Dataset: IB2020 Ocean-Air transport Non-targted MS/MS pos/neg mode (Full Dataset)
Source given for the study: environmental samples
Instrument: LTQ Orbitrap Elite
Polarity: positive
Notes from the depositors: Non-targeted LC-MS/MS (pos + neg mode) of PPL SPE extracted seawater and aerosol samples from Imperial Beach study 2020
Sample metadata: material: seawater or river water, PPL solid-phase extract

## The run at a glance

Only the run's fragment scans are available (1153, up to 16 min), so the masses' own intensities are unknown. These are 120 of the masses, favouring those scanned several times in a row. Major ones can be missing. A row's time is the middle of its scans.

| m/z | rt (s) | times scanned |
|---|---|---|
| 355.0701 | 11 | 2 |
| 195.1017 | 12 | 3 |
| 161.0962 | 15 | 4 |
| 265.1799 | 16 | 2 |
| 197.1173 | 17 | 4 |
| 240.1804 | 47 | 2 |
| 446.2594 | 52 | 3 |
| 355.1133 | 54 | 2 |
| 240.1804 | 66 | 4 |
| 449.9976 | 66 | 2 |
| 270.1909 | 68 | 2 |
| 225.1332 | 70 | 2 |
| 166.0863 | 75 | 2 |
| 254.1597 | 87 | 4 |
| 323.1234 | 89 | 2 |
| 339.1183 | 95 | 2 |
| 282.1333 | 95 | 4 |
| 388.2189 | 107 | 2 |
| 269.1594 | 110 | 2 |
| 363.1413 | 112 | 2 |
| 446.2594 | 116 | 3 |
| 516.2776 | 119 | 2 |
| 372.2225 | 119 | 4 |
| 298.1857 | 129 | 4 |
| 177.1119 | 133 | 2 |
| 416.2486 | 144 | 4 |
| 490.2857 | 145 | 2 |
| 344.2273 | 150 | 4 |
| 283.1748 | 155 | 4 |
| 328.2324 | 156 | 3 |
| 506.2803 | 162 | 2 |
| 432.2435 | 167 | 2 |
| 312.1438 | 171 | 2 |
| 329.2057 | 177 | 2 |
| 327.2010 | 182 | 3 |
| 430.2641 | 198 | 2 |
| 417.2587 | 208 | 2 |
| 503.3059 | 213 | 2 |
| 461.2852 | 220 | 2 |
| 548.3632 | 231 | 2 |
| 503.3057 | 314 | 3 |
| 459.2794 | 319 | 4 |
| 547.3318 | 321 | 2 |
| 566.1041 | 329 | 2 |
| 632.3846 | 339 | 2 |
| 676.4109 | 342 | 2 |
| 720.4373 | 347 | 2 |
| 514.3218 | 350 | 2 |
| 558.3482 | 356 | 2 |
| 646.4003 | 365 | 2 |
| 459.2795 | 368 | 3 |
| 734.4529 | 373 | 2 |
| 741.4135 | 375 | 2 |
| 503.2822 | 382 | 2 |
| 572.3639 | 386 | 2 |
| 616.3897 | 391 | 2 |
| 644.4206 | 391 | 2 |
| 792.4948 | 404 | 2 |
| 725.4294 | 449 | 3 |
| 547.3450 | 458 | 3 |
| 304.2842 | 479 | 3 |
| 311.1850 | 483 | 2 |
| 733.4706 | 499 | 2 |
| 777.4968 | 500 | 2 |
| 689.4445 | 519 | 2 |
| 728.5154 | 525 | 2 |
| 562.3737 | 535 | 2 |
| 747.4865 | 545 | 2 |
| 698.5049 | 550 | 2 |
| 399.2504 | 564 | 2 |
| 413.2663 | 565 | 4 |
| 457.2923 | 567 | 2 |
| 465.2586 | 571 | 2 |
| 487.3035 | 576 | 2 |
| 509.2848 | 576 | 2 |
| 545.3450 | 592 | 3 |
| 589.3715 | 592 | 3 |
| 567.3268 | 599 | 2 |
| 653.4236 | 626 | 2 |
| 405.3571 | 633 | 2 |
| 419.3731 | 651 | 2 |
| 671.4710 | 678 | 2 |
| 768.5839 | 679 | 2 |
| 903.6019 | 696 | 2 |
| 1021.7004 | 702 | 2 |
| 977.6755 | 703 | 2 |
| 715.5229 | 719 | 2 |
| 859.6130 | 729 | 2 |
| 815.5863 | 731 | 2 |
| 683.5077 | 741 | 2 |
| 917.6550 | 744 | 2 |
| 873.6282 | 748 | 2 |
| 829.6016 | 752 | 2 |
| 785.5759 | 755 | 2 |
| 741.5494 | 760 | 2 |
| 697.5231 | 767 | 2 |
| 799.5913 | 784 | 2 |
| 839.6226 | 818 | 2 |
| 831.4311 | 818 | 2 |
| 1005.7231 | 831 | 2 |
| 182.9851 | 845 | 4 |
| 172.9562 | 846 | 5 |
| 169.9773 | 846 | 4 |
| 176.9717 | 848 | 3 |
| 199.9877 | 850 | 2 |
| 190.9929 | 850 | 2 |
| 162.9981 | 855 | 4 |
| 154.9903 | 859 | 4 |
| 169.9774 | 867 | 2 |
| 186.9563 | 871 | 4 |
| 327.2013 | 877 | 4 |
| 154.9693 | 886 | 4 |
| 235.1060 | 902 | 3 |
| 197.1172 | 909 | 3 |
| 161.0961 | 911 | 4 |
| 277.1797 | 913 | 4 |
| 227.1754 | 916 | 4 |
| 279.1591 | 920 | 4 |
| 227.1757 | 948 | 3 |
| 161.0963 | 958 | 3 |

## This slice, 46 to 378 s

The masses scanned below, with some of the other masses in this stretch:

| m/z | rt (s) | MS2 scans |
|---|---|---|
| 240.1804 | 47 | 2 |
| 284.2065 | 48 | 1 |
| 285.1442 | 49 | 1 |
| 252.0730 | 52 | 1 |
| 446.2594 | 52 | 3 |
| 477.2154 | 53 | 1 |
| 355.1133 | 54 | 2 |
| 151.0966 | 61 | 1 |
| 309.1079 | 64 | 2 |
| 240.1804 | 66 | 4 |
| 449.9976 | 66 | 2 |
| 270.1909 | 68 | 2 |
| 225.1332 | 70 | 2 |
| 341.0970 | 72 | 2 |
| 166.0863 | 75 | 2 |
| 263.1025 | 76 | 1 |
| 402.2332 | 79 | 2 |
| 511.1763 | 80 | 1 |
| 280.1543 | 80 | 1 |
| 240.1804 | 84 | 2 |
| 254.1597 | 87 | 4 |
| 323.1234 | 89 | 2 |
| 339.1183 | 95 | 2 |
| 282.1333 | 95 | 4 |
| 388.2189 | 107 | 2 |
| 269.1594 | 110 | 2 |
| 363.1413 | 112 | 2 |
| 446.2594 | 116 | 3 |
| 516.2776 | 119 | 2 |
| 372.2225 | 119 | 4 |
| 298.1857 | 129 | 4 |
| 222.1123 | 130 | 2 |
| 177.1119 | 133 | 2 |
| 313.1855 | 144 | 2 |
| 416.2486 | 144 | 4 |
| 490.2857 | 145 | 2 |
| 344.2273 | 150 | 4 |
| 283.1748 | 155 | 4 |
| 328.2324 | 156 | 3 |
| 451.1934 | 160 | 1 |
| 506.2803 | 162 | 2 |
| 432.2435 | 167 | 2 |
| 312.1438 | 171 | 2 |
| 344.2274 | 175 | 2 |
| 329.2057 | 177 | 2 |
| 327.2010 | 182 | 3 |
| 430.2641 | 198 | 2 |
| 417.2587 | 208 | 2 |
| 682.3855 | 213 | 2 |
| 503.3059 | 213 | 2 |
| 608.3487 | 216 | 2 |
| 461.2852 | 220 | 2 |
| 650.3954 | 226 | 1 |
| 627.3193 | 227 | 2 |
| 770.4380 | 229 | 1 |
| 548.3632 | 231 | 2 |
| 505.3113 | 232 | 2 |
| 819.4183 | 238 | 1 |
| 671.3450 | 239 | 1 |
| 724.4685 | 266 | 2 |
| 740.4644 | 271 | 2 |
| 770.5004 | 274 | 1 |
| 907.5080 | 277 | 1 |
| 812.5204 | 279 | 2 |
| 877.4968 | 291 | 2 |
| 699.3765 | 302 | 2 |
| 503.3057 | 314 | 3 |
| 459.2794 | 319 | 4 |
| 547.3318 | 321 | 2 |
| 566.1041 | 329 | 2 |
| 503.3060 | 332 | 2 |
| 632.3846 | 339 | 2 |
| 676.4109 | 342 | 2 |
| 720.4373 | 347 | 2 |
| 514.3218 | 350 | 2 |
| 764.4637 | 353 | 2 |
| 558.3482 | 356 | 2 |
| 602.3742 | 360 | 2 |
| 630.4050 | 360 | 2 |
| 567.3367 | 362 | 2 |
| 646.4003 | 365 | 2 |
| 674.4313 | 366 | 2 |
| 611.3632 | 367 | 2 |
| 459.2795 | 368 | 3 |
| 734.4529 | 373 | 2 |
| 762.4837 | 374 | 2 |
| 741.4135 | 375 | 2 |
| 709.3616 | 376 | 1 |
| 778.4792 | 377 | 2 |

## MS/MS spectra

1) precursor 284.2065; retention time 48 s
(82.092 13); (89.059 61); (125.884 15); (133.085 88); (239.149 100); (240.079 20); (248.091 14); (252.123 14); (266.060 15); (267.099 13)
Ion C12H30NO6+, likely [M+NH4]+ of C12H26O6; structure open. A better scan would help confirm this. Estimated probability 0.86.
Annotated peaks: 89.059: C4H9O2+ | 239.149: C10H23O6+ loss of C2H7N
Ranked candidates for C12H26O6 [M+NH4]+: 3,6,9,12,15-Pentaoxaheptadecan-1-ol, CCOCCOCCOCCOCCOCCO (49%) | other (51%)

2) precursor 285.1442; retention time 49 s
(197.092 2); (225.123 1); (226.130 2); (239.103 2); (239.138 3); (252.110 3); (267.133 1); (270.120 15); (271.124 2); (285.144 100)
Likely Palythene, CC=CNC1=C(OC)C(=NCC(=O)O)CC(O)(CO)C1 (C13H20N2O5, [M+H]+). Estimated probability 0.74. Likely class: Carboxylic acids and derivatives.
Annotated peaks: 197.092: C9H13N2O3+ loss of C4H8O2 | 225.123: C11H17N2O3+ (*N=C1CC(O)(CO)CC(NC=CC)=C1OC) | 226.130: C11H18N2O3+• | 239.138: C12H19N2O3+ loss of CH2O2 | 252.110: C12H16N2O4+• | 267.133: C13H19N2O4+ loss of H2O | 270.120: C12H18N2O5+• | 285.144: C13H21N2O5+ (precursor)
Ranked candidates for C13H20N2O5 [M+H]+: Palythene, CC=CNC1=C(OC)C(=NCC(=O)O)CC(O)(CO)C1 (74%) | other (26%)

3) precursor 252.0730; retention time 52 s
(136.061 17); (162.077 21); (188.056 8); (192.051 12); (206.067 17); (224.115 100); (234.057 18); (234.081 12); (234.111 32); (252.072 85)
Ion C9H10N5O4+, likely [M+H]+ of C9H9N5O4; structure open.

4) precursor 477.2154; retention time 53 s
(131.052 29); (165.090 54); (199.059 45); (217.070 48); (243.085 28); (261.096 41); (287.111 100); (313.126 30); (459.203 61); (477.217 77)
Precursor loses H2O to 459.203. Candidate ion formulas, none certain: C22H37O9S+, score 0.18.

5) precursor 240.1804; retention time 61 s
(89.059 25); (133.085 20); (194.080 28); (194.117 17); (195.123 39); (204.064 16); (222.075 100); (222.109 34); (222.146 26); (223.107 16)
Ion formula C10H26NO5+; adduct and structure open. A better scan would help confirm this.

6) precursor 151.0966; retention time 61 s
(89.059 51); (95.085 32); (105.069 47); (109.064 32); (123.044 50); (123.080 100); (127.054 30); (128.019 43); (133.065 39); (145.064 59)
Ion formula C6H15O4+; adduct and structure open.

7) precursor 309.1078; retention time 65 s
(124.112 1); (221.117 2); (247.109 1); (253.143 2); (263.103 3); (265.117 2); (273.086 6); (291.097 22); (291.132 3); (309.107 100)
Ion C14H17N2O6+, likely [M+H]+ of C14H16N2O6; structure open. Estimated probability 0.85.
Annotated peaks: 124.112: C8H14N+ | 265.117: C13H17N2O4+ loss of CO2 | 273.086: C14H13N2O4+ loss of 2 H2O | 291.097: C14H15N2O5+ loss of H2O | 309.107: C14H17N2O6+ (precursor)

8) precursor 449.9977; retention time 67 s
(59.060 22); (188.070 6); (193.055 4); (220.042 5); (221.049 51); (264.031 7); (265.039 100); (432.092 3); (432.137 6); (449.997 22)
Candidate ion formulas, none certain: C18H13ClN3O5S2+, score 0.51. Top candidate: [M+H]+ of C18H12ClN3O5S2. Under C18H13ClN3O5S2+: fragment formulas: 220.042 C11H10NO2S+, 188.070 C11H10NO2+.

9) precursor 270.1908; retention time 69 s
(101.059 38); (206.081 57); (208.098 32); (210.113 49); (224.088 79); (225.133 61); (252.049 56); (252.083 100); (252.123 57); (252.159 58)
Precursor loses C2H7N to 225.133.

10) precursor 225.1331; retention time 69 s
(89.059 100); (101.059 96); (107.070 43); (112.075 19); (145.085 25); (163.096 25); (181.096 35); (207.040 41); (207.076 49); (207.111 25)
Fragments with one fitting formula: 163.096 C7H15O4+, 112.075 C6H10NO+, 107.070 C4H11O3+, 89.059 C4H9O2+.

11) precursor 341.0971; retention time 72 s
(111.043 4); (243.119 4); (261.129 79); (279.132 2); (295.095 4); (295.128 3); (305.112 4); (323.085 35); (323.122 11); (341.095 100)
Ion formula probably C10H23NaO9P+. Estimated probability 0.68.
Annotated peaks: 111.043: C6H7O2+ | 243.119: C10H20NaO5+ loss of H3PO4 | 261.129: C10H22NaO6+ loss of HPO3 | 323.085: C10H21NaO8P+ loss of H2O | 341.095: C10H23NaO9P+ (precursor)
Ranked candidates for C10H23O9P [M+Na]+: O=P(O)(O)OCCOCCOCCOCCOCCO (in silico) (10%) | other (90%)

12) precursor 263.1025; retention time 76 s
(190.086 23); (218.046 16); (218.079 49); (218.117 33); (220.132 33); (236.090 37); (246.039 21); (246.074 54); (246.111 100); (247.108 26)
Ion formula probably C13H15N2O4+.

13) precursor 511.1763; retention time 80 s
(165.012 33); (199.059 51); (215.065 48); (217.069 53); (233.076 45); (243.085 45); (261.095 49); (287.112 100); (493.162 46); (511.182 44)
Unassigned.

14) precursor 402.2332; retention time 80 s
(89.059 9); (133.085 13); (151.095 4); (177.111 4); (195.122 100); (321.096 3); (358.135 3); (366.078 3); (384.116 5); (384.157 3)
Fragments with one fitting formula: 89.059 C4H9O2+. Candidate ion formulas, none certain: C16H36NO10+, score 0.29.

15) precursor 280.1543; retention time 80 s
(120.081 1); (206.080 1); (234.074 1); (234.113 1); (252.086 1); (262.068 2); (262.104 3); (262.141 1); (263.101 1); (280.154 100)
Ion formula C15H22NO4+; adduct and structure open. This ion alone may not settle the call.

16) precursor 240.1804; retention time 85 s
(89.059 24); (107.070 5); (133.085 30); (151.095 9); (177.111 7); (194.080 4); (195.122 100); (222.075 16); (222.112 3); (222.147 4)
Ion C10H26NO5+, likely [M+NH4]+ of C10H22O5; structure open. A better scan would help confirm this. Estimated probability 0.78.
Annotated peaks: 89.059: C4H9O2+ | 107.070: C4H11O3+ | 151.095: C6H15O4+ loss of C4H11NO | 177.111: C8H17O4+ | 195.122: C8H19O5+ loss of C2H7N
Ranked candidates for C10H22O5 [M+NH4]+: 3,6,9,12-Tetraoxatetradecan-1-ol, CCOCCOCCOCCOCCO (35%) | other (65%)

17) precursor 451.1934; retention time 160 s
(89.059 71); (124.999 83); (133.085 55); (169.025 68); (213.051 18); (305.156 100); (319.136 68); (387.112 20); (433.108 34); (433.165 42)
Ion formula C16H36O12P+; adduct and structure open. A better scan would help confirm this.

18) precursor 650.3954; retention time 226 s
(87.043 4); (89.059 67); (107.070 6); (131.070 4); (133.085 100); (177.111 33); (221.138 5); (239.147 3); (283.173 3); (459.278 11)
Ion C28H60NO15+, likely [M+NH4]+ of C28H56O15; structure open. Estimated probability 0.88.
Annotated peaks: 87.043: C4H7O2+ | 89.059: C4H9O2+ | 107.070: C4H11O3+ | 177.111: C8H17O4+ | 221.138: C10H21O5+ | 459.278: C20H43O11+
Ranked candidates: COC(=O)CCOCCOCCOCCOCCOCCOCCOCCOCCOCCOCCOCCOCCO as [M+NH4]+ (24%) | CC(=O)OCCOCCOCCOCCOCCOCCOCCOCCOCCOCCOCCOCCOCCO as [M+NH4]+ (9%) | NOCCOCCOCCOCCOCCOCCOCCOCCOCCOCCOCCOCCOCCOCCO as [M+H]+ (7%) | O=CCOCCOCCOCCOCCOCCOCCOCCOCCOCCOCCOCCOCCOCCO as [M+NH4]+ (in silico) (3%) | other (57%)

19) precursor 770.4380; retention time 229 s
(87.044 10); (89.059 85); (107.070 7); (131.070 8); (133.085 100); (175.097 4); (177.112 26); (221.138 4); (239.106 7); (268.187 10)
Fragments with one fitting formula: 131.070 C6H11O3+, 107.070 C4H11O3+, 89.059 C4H9O2+, 87.044 C4H7O2+.

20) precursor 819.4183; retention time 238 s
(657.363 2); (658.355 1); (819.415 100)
Tentatively COC(=O)COCCOCCOCCOCCOCCOCCOCCO (C17H34O10, [2M+Na]+). This ion alone may not settle the call. Estimated probability 0.63.
Annotated peaks: 657.363: C28H58NaO15+ | 819.415: C34H68NaO20+ (precursor)

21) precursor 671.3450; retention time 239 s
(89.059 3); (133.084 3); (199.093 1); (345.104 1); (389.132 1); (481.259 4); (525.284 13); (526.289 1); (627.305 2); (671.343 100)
Precursor loses C6H10O4 to 525.284. Fragments with one fitting formula: 89.059 C4H9O2+.

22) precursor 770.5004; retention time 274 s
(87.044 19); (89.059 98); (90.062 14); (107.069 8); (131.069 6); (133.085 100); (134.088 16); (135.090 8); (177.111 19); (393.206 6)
Ion formula probably C34H74NO17+. The selected precursor is its M+2 isotope peak. Estimated probability 0.54.

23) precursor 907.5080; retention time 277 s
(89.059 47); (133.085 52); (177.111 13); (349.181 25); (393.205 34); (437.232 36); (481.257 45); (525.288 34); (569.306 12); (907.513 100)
Fragments with one fitting formula: 89.059 C4H9O2+.

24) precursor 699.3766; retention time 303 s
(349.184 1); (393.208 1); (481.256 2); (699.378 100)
Ion C30H60NaO16+, likely [M+Na]+ of C30H60O16; structure open. This ion alone may not settle the call. Estimated probability 0.75.
Annotated peaks: 349.184: C16H29O8+ | 393.208: C16H34NaO9+ | 699.378: C30H60NaO16+ (precursor)

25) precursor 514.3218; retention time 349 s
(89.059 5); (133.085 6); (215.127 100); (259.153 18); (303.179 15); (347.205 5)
Ion C23H48NO11+, likely [M+NH4]+ of C23H44O11; structure open. Estimated probability 0.88.
Annotated peaks: 89.059: C4H9O2+ | 215.127: C11H19O4+ | 259.153: C13H23O5+
Ranked candidates for C23H44O11 [M+NH4]+: O=C(O)CCCCCCCC(=O)OCCOCCOCCOCCOCCOCCOCCO (in silico) (15%) | O=C(CCCCCCCC(=O)OCCOCCOCCOCCO)OCCOCCOCCO (in silico) (7%) | other (78%)

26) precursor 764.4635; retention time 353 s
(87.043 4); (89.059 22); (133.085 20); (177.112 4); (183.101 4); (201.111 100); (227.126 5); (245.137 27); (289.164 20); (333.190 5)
Ion C34H70NO17+, likely [M+NH4]+ of C34H66O17; structure open. Estimated probability 0.83.
Annotated peaks: 89.059: C4H9O2+ | 177.112: C8H17O4+ | 183.101: C10H15O3+ | 201.111: C10H17O4+ | 245.137: C12H21O5+ | 289.164: C14H25O6+ | 333.190: C16H29O7+
Ranked candidates for C34H66O17 [M+NH4]+: O=C(O)CCCCCCC(=O)OCCOCCOCCOCCOCCOCCOCCOCCOCCOCCOCCOCCOCCO (in silico) (15%) | other (85%)

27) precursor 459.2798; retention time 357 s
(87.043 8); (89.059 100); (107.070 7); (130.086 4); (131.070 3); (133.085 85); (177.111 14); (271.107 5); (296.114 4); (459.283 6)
Likely decaethylene glycol, OCCOCCOCCOCCOCCOCCOCCOCCOCCOCCO (C20H42O11, [M+H]+). Estimated probability 0.71.
Annotated peaks: 87.043: C4H7O2+ | 89.059: C4H9O2+ (*CCOCCO) | 107.070: C4H11O3+ (*OCCOCCO) | 177.111: C8H17O4+ (*CCOCCOCCOCCO) | 459.283: C20H43O11+ (precursor)
Ranked candidates for C20H42O11 [M+H]+: decaethylene glycol, OCCOCCOCCOCCOCCOCCOCCOCCOCCOCCO (71%) | other (29%)

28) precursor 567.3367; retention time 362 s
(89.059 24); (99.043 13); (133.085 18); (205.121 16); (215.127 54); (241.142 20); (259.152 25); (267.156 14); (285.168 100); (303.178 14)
Ion formula probably C27H51O12+. Estimated probability 0.71.
Annotated peaks: 89.059: C4H9O2+ | 99.043: C5H7O2+ | 205.121: C13H17O2+ | 215.127: C11H19O4+ | 241.142: C13H21O4+ | 259.152: C13H23O5+ | 285.168: C15H25O5+ | 303.178: C15H27O6+

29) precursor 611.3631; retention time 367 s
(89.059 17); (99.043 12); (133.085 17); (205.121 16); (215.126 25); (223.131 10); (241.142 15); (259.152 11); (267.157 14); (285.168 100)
Ion formula probably C29H55O13+. This ion alone may not settle the call. Estimated probability 0.83.
Annotated peaks: 89.059: C4H9O2+ | 99.043: C5H7O2+ | 205.121: C13H17O2+ | 215.126: C11H19O4+ | 223.131: C13H19O3+ | 241.142: C13H21O4+ | 259.152: C13H23O5+ | 267.157: C15H23O4+ | 285.168: C15H25O5+

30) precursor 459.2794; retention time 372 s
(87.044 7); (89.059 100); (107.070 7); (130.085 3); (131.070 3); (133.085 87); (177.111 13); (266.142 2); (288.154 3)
Likely decaethylene glycol, OCCOCCOCCOCCOCCOCCOCCOCCOCCOCCO (C20H42O11, [M+H]+). Estimated probability 0.71.
Annotated peaks: 87.044: C4H7O2+ | 89.059: C4H9O2+ (*CCOCCO) | 107.070: C4H11O3+ (*OCCOCCO) | 177.111: C8H17O4+ (*CCOCCOCCOCCO)
Ranked candidates for C20H42O11 [M+H]+: decaethylene glycol, OCCOCCOCCOCCOCCOCCOCCOCCOCCOCCO (71%) | other (29%)

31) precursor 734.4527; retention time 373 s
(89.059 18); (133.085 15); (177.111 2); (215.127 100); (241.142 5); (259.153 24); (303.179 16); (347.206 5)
Ion C33H68NO16+, likely [M+NH4]+ of C33H64O16; structure open. Estimated probability 0.87.
Annotated peaks: 89.059: C4H9O2+ | 215.127: C11H19O4+ | 241.142: C13H21O4+ | 259.153: C13H23O5+ | 303.179: C15H27O6+ | 347.206: C17H31O7+

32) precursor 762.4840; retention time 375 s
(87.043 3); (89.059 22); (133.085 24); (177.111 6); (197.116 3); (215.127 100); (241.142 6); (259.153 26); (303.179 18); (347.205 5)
Ion C35H72NO16+, likely [M+NH4]+ of C35H68O16; structure open. Estimated probability 0.77.
Annotated peaks: 89.059: C4H9O2+ | 177.111: C8H17O4+ | 215.127: C11H19O4+ | 241.142: C13H21O4+ | 259.153: C13H23O5+ | 303.179: C15H27O6+ | 347.205: C17H31O7+

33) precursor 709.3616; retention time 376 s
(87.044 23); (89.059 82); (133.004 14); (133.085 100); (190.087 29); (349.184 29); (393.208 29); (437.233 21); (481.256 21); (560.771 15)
Fragments with one fitting formula: 89.059 C4H9O2+, 87.044 C4H7O2+.

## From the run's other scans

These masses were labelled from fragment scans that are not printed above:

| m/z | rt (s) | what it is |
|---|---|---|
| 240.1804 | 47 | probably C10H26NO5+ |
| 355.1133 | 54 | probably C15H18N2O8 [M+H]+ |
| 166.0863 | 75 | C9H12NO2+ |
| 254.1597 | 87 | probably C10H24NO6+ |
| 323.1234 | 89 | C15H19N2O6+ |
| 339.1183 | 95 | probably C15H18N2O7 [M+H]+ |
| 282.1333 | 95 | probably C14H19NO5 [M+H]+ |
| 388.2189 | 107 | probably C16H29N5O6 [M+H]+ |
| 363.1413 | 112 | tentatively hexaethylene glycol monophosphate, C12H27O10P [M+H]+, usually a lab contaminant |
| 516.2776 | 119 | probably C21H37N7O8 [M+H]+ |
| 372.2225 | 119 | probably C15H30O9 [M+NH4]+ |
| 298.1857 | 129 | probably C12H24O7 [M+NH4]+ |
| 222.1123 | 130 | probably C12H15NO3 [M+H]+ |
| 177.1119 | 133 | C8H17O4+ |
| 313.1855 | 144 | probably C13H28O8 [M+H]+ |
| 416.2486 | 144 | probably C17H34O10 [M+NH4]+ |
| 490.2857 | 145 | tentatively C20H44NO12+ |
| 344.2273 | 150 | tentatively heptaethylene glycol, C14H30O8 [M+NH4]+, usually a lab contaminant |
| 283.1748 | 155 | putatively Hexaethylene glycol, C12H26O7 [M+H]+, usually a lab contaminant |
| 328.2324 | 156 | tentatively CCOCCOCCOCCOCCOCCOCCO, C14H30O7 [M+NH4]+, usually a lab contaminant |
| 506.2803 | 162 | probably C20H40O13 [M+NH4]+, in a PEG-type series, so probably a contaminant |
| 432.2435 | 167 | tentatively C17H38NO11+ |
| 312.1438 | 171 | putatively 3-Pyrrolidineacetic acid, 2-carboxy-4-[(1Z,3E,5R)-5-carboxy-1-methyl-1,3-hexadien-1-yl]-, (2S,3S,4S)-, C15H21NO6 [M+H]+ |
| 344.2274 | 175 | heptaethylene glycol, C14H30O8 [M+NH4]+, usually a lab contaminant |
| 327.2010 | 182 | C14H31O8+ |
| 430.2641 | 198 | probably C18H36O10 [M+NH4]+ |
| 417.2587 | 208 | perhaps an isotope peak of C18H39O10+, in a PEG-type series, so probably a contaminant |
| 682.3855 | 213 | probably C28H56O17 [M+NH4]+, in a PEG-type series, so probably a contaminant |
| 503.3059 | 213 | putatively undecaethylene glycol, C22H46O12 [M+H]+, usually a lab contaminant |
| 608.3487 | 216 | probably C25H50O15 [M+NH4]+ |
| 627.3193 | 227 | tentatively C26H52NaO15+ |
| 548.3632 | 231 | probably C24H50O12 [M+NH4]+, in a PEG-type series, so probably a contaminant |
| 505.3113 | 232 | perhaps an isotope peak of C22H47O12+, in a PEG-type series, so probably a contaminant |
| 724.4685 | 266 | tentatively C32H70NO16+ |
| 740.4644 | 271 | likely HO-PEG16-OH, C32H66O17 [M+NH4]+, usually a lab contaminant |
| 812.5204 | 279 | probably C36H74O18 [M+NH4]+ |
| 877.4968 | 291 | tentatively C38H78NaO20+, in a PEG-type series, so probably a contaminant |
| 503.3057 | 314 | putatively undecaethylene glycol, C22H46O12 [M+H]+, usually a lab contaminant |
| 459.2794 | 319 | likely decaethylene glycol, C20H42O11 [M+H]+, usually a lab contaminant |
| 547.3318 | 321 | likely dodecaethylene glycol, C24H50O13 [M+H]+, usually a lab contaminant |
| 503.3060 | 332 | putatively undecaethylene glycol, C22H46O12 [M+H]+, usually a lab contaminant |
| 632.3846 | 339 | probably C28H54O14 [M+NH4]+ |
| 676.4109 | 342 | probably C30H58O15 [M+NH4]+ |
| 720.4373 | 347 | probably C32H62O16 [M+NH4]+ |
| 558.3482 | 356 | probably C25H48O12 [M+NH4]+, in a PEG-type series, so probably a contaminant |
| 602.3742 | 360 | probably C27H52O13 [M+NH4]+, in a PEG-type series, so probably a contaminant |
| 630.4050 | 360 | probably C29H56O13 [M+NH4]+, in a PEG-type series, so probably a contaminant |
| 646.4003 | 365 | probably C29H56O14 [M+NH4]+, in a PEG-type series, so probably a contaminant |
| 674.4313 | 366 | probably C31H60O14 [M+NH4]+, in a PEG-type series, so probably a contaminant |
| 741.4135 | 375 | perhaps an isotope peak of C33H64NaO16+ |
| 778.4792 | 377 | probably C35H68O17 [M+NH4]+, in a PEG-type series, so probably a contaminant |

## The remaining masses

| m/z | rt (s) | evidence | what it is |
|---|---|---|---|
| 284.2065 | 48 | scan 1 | probably C12H26O6 [M+NH4]+ |
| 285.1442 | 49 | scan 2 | likely Palythene, C13H20N2O5 [M+H]+ |
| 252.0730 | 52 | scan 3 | probably C9H9N5O4 [M+H]+ |
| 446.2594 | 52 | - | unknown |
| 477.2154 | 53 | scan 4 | unknown |
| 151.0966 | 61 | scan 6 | probably C6H15O4+ |
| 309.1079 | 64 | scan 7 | probably C14H16N2O6 [M+H]+ |
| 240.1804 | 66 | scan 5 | probably C10H26NO5+ |
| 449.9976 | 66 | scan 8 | unknown |
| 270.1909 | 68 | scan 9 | unknown |
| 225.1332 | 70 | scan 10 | unknown |
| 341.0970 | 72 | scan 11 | tentatively C10H23NaO9P+ |
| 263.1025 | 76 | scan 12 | tentatively C13H15N2O4+ |
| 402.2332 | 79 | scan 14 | unknown |
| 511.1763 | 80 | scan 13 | unknown |
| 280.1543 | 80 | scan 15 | probably C15H22NO4+ |
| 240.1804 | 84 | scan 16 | probably C10H22O5 [M+NH4]+, in a PEG-type series, so probably a contaminant |
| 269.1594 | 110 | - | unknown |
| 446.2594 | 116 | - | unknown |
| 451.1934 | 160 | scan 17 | probably C16H36O12P+ |
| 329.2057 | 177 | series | likely an ethoxylated polymer, in a series 44.026 Da apart in neutral mass |
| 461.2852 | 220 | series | likely an ethoxylated polymer, in a series 44.026 Da apart in neutral mass |
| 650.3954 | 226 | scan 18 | probably C28H56O15 [M+NH4]+ |
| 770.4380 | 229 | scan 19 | unknown |
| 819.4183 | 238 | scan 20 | tentatively COC(=O)COCCOCCOCCOCCOCCOCCOCCO, C17H34O10 [2M+Na]+, usually a lab contaminant |
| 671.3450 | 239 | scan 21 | unknown |
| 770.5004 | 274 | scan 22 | perhaps an isotope peak of C34H74NO17+ |
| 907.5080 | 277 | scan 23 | unknown |
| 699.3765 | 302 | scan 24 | probably C30H60O16 [M+Na]+, in a PEG-type series, so probably a contaminant |
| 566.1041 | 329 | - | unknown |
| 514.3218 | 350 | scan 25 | probably C23H44O11 [M+NH4]+, in a PEG-type series, so probably a contaminant |
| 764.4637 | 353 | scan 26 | probably C34H66O17 [M+NH4]+ |
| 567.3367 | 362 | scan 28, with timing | probably [M+H-H2O]+ of the molecule that gives 602.3742 (C27H52O13), in a PEG-type series, so probably a contaminant |
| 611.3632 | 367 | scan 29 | tentatively C29H55O13+ |
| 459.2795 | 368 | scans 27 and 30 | likely decaethylene glycol, C20H42O11 [M+H]+, usually a lab contaminant |
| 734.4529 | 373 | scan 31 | probably C33H64O16 [M+NH4]+, in a PEG-type series, so probably a contaminant |
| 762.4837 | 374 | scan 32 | probably C35H68O16 [M+NH4]+, in a PEG-type series, so probably a contaminant |
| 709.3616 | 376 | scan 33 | unknown |

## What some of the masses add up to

- At 360 s, 2 masses probably come from one molecule, C27H52O13, in a PEG-type series, so probably a contaminant: 602.3742 [M+NH4]+ and 567.3367 [M+H-H2O]+.